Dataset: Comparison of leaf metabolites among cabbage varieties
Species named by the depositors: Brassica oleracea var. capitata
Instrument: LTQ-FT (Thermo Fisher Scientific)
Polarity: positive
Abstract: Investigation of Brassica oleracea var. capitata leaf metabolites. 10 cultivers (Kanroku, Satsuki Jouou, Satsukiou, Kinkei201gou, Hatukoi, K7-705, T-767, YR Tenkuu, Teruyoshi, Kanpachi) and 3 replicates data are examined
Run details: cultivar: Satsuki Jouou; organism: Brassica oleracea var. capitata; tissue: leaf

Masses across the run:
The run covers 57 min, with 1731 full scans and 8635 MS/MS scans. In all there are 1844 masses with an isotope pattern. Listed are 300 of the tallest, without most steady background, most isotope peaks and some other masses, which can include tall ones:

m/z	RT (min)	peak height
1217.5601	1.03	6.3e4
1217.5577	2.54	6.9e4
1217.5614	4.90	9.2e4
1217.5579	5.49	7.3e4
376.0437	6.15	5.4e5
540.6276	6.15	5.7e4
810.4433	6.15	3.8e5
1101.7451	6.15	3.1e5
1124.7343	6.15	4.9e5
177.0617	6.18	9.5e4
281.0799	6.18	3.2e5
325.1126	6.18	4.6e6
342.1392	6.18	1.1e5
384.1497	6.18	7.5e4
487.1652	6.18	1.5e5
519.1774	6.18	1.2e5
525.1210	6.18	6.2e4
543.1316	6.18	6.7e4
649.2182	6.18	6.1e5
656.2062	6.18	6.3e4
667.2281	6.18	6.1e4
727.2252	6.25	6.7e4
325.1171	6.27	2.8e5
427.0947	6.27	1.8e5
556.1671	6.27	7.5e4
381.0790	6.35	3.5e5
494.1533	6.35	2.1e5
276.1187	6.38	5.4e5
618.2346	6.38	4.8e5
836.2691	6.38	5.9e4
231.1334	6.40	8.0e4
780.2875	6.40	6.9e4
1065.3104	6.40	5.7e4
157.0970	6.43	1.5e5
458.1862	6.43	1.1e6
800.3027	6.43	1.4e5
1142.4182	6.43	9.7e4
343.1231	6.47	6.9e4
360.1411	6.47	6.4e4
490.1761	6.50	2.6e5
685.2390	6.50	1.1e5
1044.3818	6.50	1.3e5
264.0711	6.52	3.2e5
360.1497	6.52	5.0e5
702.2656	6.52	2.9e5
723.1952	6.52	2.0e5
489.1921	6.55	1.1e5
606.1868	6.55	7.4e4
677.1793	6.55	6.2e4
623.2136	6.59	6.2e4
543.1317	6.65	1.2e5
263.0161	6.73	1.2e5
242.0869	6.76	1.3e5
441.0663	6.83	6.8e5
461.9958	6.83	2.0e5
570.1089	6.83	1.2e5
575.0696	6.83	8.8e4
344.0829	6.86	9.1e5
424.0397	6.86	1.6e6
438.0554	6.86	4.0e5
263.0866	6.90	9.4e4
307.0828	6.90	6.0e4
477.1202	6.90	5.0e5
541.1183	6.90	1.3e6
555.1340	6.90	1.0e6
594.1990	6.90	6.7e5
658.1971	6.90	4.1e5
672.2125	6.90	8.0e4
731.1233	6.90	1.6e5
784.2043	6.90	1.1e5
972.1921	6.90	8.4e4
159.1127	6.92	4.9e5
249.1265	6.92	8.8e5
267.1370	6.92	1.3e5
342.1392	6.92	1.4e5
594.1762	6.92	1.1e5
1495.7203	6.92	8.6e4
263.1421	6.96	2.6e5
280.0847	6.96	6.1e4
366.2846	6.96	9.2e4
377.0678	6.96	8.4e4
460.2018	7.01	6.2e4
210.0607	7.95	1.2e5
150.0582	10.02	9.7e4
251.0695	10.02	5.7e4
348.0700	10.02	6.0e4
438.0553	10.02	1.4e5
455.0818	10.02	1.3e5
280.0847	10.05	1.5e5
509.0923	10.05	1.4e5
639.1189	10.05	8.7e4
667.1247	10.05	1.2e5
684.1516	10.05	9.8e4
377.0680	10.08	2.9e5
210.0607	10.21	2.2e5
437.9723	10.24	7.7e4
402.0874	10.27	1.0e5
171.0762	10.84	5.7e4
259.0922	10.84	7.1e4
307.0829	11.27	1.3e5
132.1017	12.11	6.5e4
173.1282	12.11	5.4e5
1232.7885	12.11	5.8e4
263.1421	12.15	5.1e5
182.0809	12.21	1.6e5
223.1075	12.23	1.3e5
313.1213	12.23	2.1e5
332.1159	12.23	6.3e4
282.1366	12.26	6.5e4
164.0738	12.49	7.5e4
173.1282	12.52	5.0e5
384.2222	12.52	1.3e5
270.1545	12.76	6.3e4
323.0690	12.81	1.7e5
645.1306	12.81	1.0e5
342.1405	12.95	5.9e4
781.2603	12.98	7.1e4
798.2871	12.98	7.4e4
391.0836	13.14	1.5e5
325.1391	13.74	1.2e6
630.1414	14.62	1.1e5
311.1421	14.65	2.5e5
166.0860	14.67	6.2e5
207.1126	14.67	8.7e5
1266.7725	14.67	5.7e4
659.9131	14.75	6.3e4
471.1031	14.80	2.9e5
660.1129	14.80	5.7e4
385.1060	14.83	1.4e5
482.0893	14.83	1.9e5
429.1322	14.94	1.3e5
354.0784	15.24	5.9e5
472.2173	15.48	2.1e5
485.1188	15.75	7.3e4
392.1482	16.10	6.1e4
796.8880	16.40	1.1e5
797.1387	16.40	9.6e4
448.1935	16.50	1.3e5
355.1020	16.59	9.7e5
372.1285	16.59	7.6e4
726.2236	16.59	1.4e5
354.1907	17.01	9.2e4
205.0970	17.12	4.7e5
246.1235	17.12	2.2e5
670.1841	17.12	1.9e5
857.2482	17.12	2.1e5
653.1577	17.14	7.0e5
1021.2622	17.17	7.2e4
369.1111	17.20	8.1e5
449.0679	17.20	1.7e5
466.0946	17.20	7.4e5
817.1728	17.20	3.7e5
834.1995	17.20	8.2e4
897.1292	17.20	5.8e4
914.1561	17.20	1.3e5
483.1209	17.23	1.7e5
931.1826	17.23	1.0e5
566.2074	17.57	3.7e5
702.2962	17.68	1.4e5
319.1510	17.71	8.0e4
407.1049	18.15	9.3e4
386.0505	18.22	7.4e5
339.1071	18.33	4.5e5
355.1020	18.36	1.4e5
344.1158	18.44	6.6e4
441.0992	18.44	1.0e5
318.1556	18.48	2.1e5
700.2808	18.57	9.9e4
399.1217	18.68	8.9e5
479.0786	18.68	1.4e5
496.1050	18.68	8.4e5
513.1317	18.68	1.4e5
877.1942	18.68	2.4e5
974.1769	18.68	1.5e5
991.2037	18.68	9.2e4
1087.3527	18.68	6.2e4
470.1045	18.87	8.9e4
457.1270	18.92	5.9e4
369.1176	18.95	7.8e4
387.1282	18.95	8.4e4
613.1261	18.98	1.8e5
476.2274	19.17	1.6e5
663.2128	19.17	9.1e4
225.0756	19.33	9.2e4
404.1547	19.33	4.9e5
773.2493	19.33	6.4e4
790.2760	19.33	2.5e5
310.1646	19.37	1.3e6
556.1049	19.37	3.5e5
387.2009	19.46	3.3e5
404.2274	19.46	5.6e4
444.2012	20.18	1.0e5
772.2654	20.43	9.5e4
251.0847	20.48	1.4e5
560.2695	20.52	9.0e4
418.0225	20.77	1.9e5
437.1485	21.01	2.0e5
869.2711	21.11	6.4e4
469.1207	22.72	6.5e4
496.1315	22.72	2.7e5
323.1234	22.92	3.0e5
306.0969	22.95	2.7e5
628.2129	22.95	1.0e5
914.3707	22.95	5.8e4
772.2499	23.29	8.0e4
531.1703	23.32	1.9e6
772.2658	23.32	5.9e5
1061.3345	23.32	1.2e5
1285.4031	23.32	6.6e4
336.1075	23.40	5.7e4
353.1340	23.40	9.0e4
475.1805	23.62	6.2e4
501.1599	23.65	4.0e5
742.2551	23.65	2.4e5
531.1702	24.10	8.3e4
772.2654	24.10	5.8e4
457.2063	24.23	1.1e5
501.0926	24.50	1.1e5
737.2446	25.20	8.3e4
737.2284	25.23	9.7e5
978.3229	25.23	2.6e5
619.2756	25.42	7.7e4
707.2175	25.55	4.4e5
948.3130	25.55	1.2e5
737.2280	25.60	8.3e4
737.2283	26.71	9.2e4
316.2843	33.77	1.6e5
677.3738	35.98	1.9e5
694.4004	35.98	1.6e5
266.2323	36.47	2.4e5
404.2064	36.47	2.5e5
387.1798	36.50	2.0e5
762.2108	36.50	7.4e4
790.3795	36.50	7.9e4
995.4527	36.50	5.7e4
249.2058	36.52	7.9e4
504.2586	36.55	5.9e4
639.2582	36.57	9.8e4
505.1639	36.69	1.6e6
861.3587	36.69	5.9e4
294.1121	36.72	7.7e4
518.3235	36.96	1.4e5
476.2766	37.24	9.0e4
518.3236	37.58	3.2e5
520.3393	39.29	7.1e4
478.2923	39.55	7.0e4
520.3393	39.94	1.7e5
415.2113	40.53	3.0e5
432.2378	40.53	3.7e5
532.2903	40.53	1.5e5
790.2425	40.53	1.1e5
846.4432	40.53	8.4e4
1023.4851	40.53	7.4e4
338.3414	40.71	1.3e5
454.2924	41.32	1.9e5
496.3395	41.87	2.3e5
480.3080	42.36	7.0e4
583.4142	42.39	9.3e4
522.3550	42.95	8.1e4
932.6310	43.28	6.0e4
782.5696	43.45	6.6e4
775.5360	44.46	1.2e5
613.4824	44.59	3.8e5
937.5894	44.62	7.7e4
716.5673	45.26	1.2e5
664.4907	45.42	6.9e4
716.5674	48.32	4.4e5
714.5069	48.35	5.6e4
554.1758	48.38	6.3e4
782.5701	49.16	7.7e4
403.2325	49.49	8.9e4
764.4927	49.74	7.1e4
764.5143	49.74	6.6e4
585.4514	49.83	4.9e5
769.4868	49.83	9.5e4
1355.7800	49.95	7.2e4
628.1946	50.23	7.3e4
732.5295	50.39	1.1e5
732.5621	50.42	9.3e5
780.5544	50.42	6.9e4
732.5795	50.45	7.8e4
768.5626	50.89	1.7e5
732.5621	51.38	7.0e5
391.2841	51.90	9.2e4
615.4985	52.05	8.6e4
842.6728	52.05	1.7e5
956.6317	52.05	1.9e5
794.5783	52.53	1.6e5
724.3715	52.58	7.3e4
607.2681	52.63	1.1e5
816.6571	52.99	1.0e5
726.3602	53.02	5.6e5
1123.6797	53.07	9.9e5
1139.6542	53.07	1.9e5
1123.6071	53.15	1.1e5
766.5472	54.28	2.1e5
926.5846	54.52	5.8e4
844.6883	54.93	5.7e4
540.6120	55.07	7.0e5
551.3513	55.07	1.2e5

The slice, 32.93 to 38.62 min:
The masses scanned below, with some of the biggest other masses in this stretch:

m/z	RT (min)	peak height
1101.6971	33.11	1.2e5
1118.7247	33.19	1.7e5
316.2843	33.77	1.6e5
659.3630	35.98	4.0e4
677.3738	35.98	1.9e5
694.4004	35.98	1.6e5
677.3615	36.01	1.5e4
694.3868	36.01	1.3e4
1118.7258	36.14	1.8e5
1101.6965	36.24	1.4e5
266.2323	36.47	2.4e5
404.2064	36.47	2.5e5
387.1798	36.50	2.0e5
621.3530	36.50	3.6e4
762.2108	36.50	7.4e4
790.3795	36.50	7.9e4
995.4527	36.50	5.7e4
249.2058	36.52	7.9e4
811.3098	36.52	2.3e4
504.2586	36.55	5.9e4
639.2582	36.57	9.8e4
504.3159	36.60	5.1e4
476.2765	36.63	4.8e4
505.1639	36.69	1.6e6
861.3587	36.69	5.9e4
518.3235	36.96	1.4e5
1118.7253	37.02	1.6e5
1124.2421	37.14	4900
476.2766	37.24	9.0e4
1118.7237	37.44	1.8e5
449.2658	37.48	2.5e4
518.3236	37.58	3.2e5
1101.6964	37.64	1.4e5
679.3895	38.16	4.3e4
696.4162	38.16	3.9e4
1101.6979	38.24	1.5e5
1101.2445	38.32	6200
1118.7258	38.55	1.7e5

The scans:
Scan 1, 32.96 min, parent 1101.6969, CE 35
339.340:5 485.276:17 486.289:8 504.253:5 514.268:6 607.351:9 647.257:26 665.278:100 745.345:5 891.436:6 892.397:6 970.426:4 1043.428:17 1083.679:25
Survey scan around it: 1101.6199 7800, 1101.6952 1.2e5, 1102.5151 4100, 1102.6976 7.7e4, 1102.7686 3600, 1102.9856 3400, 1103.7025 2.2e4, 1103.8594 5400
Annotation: Neutral losses: H2O to 1083.679. [M+H]+ of C60H92N8O11; a weak lead is Aureobasidin A, CCC(C)C1NC(=O)C2CCCN2C(=O)C(Cc2ccccc2)N(C)C(=O)C(Cc2ccccc2)NC(=O)C(C(C)C)N(C)C(=O)C(C(C)CC)OC(=O)C(C(C)(C)O)N(C)C(=O)C(CC(C)C)NC(=O)C(C(C)C)N(C)C1=O or something close to it. This scan alone may not settle the call. (p = 0.52)

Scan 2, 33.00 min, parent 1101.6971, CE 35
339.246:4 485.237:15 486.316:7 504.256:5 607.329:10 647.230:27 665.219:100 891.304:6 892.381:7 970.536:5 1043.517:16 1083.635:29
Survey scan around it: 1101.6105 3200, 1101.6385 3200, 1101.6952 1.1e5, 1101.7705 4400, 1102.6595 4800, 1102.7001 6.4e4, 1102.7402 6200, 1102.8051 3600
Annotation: [M+H]+ of C60H92N8O11; a weak lead is Aureobasidin A, CCC(C)C1NC(=O)C2CCCN2C(=O)C(Cc2ccccc2)N(C)C(=O)C(Cc2ccccc2)NC(=O)C(C(C)C)N(C)C(=O)C(C(C)CC)OC(=O)C(C(C)(C)O)N(C)C(=O)C(CC(C)C)NC(=O)C(C(C)C)N(C)C1=O or something close to it. This scan alone may not settle the call. (p = 0.52)

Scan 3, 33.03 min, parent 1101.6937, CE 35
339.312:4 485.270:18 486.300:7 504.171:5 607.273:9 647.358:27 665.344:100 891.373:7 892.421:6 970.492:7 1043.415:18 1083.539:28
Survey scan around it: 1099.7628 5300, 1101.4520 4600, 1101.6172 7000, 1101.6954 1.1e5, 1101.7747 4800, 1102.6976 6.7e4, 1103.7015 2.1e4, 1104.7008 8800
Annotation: [M+H]+ of C60H92N8O11; a weak lead is Aureobasidin A, CCC(C)C1NC(=O)C2CCCN2C(=O)C(Cc2ccccc2)N(C)C(=O)C(Cc2ccccc2)NC(=O)C(C(C)C)N(C)C(=O)C(C(C)CC)OC(=O)C(C(C)(C)O)N(C)C(=O)C(CC(C)C)NC(=O)C(C(C)C)N(C)C1=O or something close to it. (p = 0.56)

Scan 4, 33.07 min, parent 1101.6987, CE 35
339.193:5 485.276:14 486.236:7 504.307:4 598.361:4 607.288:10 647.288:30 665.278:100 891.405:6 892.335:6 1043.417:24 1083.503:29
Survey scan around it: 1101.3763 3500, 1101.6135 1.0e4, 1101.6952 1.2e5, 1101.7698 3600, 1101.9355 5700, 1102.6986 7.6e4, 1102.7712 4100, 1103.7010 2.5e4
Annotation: [M+H]+ of C60H92N8O11; a weak lead is Aureobasidin A, CCC(C)C1NC(=O)C2CCCN2C(=O)C(Cc2ccccc2)N(C)C(=O)C(Cc2ccccc2)NC(=O)C(C(C)C)N(C)C(=O)C(C(C)CC)OC(=O)C(C(C)(C)O)N(C)C(=O)C(CC(C)C)NC(=O)C(C(C)C)N(C)C1=O or something close to it. This scan alone may not settle the call. (p = 0.52)

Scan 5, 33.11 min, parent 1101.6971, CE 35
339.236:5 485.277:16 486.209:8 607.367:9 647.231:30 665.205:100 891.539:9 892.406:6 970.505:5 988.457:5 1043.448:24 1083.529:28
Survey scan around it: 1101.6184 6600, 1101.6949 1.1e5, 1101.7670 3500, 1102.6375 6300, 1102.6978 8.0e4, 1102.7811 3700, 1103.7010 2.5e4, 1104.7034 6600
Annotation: [M+H]+ of C60H92N8O11; a weak lead is Aureobasidin A, CCC(C)C1NC(=O)C2CCCN2C(=O)C(Cc2ccccc2)N(C)C(=O)C(Cc2ccccc2)NC(=O)C(C(C)C)N(C)C(=O)C(C(C)CC)OC(=O)C(C(C)(C)O)N(C)C(=O)C(CC(C)C)NC(=O)C(C(C)C)N(C)C1=O or something close to it. This scan alone may not settle the call. (p = 0.52)

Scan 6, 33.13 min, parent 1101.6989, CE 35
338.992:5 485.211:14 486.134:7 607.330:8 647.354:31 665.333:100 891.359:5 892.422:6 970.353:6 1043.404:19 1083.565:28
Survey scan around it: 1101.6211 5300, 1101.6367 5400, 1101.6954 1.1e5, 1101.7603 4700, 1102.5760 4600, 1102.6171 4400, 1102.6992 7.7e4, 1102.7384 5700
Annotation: [M+H]+ of C60H92N8O11; a weak lead is Aureobasidin A, CCC(C)C1NC(=O)C2CCCN2C(=O)C(Cc2ccccc2)N(C)C(=O)C(Cc2ccccc2)NC(=O)C(C(C)C)N(C)C(=O)C(C(C)CC)OC(=O)C(C(C)(C)O)N(C)C(=O)C(CC(C)C)NC(=O)C(C(C)C)N(C)C1=O or something close to it. This scan alone may not settle the call. (p = 0.52)

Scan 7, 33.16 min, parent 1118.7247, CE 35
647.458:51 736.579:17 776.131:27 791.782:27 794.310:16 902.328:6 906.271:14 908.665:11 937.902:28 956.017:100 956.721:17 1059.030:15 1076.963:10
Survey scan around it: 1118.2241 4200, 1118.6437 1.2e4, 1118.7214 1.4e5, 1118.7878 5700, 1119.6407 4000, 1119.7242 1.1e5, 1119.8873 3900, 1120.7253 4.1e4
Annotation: Ion formula probably C60H96N9O11+. Another ion of the same compound would help confirm this. Some main peaks are unassigned, so the spectrum may be mixed.

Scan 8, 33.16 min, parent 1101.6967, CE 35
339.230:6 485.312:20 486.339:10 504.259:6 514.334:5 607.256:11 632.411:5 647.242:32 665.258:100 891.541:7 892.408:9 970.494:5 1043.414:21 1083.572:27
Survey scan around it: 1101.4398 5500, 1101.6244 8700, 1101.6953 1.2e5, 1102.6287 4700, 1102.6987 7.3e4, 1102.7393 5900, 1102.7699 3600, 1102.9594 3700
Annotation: [M+H]+ of C60H92N8O11; a weak lead is Aureobasidin A, CCC(C)C1NC(=O)C2CCCN2C(=O)C(Cc2ccccc2)N(C)C(=O)C(Cc2ccccc2)NC(=O)C(C(C)C)N(C)C(=O)C(C(C)CC)OC(=O)C(C(C)(C)O)N(C)C(=O)C(CC(C)C)NC(=O)C(C(C)C)N(C)C1=O or something close to it. (p = 0.56)

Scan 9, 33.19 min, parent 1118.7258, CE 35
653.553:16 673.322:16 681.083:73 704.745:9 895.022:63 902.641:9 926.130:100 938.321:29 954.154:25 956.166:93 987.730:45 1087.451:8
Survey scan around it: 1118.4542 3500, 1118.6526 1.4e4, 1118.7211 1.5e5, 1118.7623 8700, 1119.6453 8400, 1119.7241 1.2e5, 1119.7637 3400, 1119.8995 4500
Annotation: Ion formula probably C60H96N9O11+. Another ion of the same compound would help confirm this. Some main peaks are unassigned, so the spectrum may be mixed.

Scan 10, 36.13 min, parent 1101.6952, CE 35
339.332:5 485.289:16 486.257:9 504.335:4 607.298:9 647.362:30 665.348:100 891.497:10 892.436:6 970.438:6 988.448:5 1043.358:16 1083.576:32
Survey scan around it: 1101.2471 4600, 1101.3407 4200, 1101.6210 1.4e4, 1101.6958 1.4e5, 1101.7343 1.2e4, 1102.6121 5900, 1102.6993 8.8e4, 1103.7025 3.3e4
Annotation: [M+H]+ of C60H92N8O11; a weak lead is Aureobasidin A, CCC(C)C1NC(=O)C2CCCN2C(=O)C(Cc2ccccc2)N(C)C(=O)C(Cc2ccccc2)NC(=O)C(C(C)C)N(C)C(=O)C(C(C)CC)OC(=O)C(C(C)(C)O)N(C)C(=O)C(CC(C)C)NC(=O)C(C(C)C)N(C)C1=O or something close to it. This scan alone may not settle the call. (p = 0.52)

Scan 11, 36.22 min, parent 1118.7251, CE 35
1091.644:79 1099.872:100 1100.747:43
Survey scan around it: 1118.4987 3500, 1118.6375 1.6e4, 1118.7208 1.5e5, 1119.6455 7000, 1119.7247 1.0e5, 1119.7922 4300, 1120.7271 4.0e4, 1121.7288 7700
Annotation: Ion formula probably C60H96N9O11+. Another ion of the same compound would help confirm this. Some main peaks are unassigned, so the spectrum may be mixed.

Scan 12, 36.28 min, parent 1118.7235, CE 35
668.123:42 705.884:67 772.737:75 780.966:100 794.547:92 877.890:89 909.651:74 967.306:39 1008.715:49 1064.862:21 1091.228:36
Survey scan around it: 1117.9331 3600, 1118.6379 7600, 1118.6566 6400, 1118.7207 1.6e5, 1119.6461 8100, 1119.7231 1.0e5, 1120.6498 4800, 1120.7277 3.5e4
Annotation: Ion formula probably C60H96N9O11+. Another ion of the same compound would help confirm this. Some main peaks are unassigned, so the spectrum may be mixed.

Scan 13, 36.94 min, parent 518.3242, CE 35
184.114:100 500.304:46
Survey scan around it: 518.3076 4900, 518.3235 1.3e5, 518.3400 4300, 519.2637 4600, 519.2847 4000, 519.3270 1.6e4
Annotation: A weak lead: LPC 18:3, C26H48NO7P, [M+H]+. This scan alone may not settle the call. (p = 0.66)

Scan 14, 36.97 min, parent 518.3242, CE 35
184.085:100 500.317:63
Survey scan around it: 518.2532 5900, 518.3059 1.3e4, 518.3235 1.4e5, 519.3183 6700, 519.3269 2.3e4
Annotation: Neutral losses: H2O to 500.317. A weak lead: LPC 18:3, C26H48NO7P, [M+H]+. This scan alone may not settle the call. (p = 0.66)

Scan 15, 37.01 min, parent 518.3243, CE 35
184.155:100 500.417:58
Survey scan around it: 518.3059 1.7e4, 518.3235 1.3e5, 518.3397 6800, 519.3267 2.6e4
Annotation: Ion formula probably C26H49NO7P+. This scan alone may not settle the call. Some main peaks are unassigned, so the spectrum may be mixed.

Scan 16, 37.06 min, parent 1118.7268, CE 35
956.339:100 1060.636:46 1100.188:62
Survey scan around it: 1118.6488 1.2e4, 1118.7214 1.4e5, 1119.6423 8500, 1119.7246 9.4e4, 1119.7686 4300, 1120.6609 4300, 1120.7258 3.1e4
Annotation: Ion formula probably C60H96N9O11+. Another ion of the same compound would help confirm this. Some main peaks are unassigned, so the spectrum may be mixed.

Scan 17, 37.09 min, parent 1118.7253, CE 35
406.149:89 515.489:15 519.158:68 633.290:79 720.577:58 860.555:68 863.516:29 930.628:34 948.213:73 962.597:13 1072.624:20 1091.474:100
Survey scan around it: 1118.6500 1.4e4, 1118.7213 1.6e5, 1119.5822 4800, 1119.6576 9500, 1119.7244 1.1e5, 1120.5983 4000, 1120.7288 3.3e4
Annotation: Ion formula probably C60H96N9O11+. Another ion of the same compound would help confirm this. (p = 0.68)

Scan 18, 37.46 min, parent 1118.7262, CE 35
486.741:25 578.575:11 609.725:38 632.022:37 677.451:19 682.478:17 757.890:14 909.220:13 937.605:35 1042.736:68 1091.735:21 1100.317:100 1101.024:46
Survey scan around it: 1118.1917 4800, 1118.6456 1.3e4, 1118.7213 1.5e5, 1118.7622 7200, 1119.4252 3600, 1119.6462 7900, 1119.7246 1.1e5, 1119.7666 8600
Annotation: Ion formula probably C60H96N9O11+. Another ion of the same compound would help confirm this. Some main peaks are unassigned, so the spectrum may be mixed.

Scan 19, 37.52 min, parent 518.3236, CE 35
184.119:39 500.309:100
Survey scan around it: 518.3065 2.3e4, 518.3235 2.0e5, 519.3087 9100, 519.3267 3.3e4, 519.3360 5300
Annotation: Ion formula probably C26H49NO7P+. This scan alone may not settle the call. (p = 0.69)

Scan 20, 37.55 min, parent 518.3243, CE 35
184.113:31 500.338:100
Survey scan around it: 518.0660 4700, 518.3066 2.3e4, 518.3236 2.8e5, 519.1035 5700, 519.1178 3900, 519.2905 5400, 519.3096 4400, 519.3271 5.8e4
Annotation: Ion formula probably C26H49NO7P+. This scan alone may not settle the call. Some main peaks are unassigned, so the spectrum may be mixed.

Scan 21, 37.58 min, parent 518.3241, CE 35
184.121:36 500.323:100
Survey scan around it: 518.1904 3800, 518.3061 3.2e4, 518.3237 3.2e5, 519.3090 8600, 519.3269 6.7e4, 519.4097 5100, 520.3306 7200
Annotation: Ion formula probably C26H49NO7P+. This scan alone may not settle the call. Some main peaks are unassigned, so the spectrum may be mixed.

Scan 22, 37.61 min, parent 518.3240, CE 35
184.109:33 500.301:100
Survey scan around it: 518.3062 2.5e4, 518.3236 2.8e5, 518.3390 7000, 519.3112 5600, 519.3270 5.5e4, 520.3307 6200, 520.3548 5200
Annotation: Composition C26H49NO7P+; not identified further. This scan alone may not settle the call. Some main peaks are unassigned, so the spectrum may be mixed.

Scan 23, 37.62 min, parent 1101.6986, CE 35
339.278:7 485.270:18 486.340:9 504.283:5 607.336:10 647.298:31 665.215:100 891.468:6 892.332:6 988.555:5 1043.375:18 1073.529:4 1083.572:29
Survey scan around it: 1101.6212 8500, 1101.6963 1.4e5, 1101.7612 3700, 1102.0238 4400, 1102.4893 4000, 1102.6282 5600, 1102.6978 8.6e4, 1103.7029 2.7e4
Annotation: [M+H]+ of C60H92N8O11; a weak lead is Aureobasidin A, CCC(C)C1NC(=O)C2CCCN2C(=O)C(Cc2ccccc2)N(C)C(=O)C(Cc2ccccc2)NC(=O)C(C(C)C)N(C)C(=O)C(C(C)CC)OC(=O)C(C(C)(C)O)N(C)C(=O)C(CC(C)C)NC(=O)C(C(C)C)N(C)C1=O or something close to it. This scan alone may not settle the call. (p = 0.52)

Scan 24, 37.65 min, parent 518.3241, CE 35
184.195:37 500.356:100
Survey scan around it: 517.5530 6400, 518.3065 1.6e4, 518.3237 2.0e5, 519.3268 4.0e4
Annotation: Composition C26H49NO7P+; not identified further. This scan alone may not settle the call. Some main peaks are unassigned, so the spectrum may be mixed.

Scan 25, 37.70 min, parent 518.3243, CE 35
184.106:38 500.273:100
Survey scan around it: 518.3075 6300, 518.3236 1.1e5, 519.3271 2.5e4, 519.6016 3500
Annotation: Composition C26H49NO7P+; not identified further. This scan alone may not settle the call. Some main peaks are unassigned, so the spectrum may be mixed.

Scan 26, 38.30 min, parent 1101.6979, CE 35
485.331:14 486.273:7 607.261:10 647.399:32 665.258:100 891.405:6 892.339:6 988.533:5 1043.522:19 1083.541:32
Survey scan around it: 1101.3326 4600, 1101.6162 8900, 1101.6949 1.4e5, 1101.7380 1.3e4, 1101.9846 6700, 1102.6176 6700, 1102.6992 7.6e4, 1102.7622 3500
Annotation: [M+H]+ of C60H92N8O11; a weak lead is Aureobasidin A, CCC(C)C1NC(=O)C2CCCN2C(=O)C(Cc2ccccc2)N(C)C(=O)C(Cc2ccccc2)NC(=O)C(C(C)C)N(C)C(=O)C(C(C)CC)OC(=O)C(C(C)(C)O)N(C)C(=O)C(CC(C)C)NC(=O)C(C(C)C)N(C)C1=O or something close to it. (p = 0.56)

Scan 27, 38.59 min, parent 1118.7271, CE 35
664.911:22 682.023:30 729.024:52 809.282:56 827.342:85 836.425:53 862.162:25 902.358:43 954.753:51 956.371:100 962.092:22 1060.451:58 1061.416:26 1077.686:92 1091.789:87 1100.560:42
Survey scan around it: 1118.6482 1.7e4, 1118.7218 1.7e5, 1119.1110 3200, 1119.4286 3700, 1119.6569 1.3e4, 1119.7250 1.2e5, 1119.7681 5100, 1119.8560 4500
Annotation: Ion formula probably C60H96N9O11+. Another ion of the same compound would help confirm this. Some main peaks are unassigned, so the spectrum may be mixed.

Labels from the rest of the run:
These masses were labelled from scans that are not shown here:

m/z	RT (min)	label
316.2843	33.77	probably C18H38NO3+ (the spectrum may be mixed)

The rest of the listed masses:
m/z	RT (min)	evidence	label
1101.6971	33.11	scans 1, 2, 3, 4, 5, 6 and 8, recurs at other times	tentatively Aureobasidin A or an isomer, C60H92N8O11 [M+H]+ (perhaps background, or a peak's tail)
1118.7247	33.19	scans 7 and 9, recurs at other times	tentatively C60H96N9O11+ (the spectrum may be mixed) (perhaps background, or a peak's tail)
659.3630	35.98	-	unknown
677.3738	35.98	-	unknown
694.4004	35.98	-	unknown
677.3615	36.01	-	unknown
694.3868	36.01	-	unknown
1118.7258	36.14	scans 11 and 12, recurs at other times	tentatively C60H96N9O11+ (the spectrum may be mixed) (perhaps background, or a peak's tail)
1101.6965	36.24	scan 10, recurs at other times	tentatively Aureobasidin A or an isomer, C60H92N8O11 [M+H]+ (perhaps background, or a peak's tail)
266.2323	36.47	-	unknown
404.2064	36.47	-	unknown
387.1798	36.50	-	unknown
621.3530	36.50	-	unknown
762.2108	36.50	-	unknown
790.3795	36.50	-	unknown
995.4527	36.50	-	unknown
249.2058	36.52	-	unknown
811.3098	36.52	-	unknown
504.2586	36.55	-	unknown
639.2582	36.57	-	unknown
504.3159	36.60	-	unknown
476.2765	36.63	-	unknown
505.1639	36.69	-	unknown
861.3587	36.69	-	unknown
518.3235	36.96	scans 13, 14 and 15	tentatively LPC 18:3, C26H48NO7P [M+H]+
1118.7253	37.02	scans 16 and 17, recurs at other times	tentatively C60H96N9O11+ (the spectrum may be mixed) (perhaps background, or a peak's tail)
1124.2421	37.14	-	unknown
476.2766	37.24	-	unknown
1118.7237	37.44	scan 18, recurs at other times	tentatively C60H96N9O11+ (the spectrum may be mixed) (perhaps background, or a peak's tail)
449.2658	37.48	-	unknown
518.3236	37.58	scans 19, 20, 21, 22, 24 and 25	tentatively C26H49NO7P+
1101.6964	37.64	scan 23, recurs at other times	tentatively Aureobasidin A or an isomer, C60H92N8O11 [M+H]+ (perhaps background, or a peak's tail)
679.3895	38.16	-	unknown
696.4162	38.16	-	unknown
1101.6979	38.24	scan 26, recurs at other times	tentatively Aureobasidin A or an isomer, C60H92N8O11 [M+H]+ (perhaps background, or a peak's tail)
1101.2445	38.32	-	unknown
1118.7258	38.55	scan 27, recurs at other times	tentatively C60H96N9O11+ (the spectrum may be mixed) (perhaps background, or a peak's tail)